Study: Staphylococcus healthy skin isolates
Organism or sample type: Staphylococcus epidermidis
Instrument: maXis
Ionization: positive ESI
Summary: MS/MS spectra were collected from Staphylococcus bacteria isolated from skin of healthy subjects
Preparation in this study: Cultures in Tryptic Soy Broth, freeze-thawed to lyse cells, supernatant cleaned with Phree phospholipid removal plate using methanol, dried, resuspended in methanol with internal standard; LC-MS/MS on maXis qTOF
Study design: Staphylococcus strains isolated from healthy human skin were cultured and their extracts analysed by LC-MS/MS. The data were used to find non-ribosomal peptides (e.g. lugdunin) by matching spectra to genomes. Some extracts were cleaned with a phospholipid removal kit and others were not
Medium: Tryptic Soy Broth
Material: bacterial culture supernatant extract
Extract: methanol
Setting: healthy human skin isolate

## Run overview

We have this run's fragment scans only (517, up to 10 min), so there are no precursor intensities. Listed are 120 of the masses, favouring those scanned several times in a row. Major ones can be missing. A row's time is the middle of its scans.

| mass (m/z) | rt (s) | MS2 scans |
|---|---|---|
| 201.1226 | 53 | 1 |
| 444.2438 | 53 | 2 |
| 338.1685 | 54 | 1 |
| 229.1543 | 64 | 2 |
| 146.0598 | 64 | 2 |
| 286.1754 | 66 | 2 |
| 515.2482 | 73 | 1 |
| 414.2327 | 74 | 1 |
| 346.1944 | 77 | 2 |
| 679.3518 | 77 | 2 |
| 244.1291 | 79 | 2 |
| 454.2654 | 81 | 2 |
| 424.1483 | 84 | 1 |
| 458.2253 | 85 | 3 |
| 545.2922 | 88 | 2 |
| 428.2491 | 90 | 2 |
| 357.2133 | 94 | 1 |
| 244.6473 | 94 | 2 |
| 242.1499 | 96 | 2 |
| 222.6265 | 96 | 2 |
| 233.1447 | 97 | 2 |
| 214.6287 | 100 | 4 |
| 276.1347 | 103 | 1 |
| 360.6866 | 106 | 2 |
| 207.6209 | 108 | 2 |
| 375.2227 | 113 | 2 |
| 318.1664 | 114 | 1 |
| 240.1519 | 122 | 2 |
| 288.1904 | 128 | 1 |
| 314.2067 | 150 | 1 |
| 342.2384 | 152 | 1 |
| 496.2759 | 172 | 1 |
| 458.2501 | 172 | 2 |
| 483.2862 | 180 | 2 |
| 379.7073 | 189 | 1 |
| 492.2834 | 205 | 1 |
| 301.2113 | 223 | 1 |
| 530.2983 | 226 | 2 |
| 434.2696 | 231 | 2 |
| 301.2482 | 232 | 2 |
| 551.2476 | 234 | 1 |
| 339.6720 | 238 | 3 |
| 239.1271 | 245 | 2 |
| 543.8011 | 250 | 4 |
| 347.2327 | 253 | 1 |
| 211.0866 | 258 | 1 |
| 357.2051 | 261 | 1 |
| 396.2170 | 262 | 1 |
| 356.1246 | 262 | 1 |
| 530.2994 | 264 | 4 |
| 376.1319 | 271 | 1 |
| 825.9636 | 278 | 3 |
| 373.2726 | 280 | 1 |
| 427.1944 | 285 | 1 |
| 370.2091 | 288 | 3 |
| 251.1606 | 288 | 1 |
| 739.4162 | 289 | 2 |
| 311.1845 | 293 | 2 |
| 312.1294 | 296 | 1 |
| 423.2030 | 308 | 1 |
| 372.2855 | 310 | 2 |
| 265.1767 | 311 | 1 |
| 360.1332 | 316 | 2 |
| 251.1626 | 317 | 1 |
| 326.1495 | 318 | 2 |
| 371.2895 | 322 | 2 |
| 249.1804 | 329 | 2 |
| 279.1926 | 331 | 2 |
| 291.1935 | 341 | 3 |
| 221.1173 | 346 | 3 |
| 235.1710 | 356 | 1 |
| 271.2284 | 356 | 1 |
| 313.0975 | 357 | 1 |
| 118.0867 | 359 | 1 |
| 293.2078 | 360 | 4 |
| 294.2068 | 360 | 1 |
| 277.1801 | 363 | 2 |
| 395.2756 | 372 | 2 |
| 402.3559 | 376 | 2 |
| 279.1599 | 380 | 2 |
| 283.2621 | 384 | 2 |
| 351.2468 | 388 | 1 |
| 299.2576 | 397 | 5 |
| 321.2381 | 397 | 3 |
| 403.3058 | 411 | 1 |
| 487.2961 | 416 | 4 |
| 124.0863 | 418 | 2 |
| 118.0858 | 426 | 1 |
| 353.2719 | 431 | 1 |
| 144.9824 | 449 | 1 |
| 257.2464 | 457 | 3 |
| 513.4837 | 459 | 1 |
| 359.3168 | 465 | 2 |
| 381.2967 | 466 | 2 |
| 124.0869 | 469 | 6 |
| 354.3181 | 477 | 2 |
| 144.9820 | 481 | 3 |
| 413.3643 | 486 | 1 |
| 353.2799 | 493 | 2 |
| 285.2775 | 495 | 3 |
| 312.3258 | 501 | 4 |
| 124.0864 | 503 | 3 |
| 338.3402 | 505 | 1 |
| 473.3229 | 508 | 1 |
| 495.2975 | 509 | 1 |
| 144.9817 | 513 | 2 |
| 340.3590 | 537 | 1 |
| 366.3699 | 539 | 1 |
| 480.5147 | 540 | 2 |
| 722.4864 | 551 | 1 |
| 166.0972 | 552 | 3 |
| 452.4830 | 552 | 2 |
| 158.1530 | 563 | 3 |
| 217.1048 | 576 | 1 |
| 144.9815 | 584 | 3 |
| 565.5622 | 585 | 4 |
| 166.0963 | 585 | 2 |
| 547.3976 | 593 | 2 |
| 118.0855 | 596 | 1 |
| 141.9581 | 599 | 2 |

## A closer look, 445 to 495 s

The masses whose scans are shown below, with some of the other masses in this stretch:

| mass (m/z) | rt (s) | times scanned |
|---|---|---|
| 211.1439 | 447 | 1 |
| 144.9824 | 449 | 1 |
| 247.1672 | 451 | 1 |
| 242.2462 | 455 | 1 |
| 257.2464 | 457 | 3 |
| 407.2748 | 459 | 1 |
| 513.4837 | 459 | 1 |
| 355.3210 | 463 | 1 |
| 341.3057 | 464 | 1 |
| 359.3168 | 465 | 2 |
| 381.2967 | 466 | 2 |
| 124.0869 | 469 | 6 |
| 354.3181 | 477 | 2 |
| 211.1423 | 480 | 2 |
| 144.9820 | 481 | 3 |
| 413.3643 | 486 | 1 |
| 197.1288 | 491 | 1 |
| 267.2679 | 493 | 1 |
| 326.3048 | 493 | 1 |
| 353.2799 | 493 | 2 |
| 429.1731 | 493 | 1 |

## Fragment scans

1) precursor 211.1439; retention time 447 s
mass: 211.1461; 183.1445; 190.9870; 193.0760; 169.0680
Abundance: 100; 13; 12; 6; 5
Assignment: Best ion formula, uncertain: C11H19N2O2+.

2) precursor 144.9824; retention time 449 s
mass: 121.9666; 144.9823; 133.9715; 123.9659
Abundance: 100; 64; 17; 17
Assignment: Composition C5H2N2NaS+; not identified further. This scan alone may not settle the call. Much of the strong signal is not assigned to this ion.

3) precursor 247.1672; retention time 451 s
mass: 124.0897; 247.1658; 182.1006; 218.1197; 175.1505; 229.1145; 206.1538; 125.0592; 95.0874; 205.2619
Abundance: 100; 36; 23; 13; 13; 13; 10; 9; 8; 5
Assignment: Best ion formula, uncertain: C12H19N6+. This scan alone may not settle the call. Much of the strong signal is not assigned to this ion.

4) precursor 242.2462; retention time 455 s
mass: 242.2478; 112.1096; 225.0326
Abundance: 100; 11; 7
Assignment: Best ion formula, uncertain: C15H32NO+. This scan alone may not settle the call.

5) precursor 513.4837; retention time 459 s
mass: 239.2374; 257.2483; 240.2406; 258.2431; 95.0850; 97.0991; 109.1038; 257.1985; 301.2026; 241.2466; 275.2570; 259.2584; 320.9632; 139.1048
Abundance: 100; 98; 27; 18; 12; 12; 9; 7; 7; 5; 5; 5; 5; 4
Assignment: Composition C32H65O4+; not identified further. This scan alone may not settle the call.
Assigned peaks: m/z 275.2570 C16H35O3+ | m/z 257.2483 C16H33O2+ | m/z 239.2374 C16H31O+ | m/z 95.0850 C7H11+

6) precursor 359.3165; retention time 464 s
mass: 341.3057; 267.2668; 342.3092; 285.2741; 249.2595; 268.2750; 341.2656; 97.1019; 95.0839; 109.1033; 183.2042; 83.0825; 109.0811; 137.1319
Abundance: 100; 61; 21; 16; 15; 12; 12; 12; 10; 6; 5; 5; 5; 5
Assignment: Tentatively the lipid MG 18:0 (C21H42O4, [M+H]+).
Assigned peaks: m/z 341.3057 C21H41O3+ (H2O lost) | m/z 267.2668 C18H35O+ (C3H8O3 lost) | m/z 249.2595 C18H33+ | m/z 137.1319 C10H17+ | m/z 97.1019 C7H13+ | m/z 95.0839 C7H11+

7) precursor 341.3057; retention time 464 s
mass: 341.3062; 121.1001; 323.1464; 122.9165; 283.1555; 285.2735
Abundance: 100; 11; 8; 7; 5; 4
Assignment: Best ion formula, uncertain: C21H41O3+. This scan alone may not settle the call.

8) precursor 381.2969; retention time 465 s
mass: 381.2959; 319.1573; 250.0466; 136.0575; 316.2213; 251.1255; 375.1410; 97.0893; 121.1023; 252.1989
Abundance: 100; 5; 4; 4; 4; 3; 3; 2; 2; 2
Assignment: Comes out with scan 6, and together they fit one molecule, C21H42O4, as [M+H]+ there and [M+Na]+ here. That would make the ion C21H42NaO4+.

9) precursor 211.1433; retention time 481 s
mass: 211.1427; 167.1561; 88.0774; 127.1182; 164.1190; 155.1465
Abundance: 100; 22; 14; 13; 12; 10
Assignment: Composition C11H19N2O2+; not identified further. This scan alone may not settle the call.

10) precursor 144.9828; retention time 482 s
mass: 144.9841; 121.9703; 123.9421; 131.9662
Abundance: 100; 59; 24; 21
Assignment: Best ion formula, uncertain: C5H2N2NaS+.

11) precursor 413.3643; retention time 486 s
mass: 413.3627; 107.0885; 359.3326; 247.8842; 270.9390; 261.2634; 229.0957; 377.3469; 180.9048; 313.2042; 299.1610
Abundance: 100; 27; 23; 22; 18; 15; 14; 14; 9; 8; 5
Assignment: Precursor loses 2 H2O to 377.3469, 3 H2O to 359.3326.

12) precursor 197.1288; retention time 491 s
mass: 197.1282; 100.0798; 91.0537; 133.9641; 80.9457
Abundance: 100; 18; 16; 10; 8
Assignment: Best ion formula, uncertain: C10H17N2O2+.

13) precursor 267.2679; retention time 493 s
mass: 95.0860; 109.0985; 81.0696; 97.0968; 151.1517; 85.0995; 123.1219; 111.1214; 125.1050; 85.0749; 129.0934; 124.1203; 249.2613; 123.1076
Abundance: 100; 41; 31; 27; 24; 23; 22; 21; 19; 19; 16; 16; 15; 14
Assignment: Composition C18H35O+; not identified further. Much of the strong signal is not assigned to this ion.

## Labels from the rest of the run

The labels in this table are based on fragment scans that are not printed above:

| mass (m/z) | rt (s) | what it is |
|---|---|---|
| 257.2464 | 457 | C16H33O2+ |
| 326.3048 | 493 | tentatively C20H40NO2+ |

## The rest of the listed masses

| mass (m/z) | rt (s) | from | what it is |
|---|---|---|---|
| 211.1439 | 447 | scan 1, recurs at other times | tentatively C11H19N2O2+ (perhaps background, or a peak's tail) |
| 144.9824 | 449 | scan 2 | probably C5H2N2NaS+ (the spectrum may be mixed) |
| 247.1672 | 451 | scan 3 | tentatively C12H19N6+ (the spectrum may be mixed) |
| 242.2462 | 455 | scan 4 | tentatively C15H32NO+ |
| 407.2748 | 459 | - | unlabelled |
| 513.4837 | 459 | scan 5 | probably C32H65O4+ |
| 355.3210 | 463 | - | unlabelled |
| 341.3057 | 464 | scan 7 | tentatively C21H41O3+ |
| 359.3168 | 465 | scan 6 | tentatively MG 18:0, C21H42O4 [M+H]+ |
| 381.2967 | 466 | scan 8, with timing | probably [M+Na]+ of the molecule that gives 359.3168 (tentatively MG 18:0) |
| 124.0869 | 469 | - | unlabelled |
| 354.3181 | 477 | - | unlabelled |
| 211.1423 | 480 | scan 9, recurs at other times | probably C11H19N2O2+ (perhaps background, or a peak's tail) |
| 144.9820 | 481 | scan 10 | tentatively C5H2N2NaS+ |
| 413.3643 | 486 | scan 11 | unlabelled |
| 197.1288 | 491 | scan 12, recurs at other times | tentatively C10H17N2O2+ (perhaps background, or a peak's tail) |
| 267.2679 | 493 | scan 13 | probably C18H35O+ (the spectrum may be mixed) |
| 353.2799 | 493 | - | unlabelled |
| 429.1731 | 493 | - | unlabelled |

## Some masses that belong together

- At 465 s, 2 masses probably come from one molecule, tentatively MG 18:0 (C21H42O4): 359.3168 [M+H]+ and 381.2967 [M+Na]+.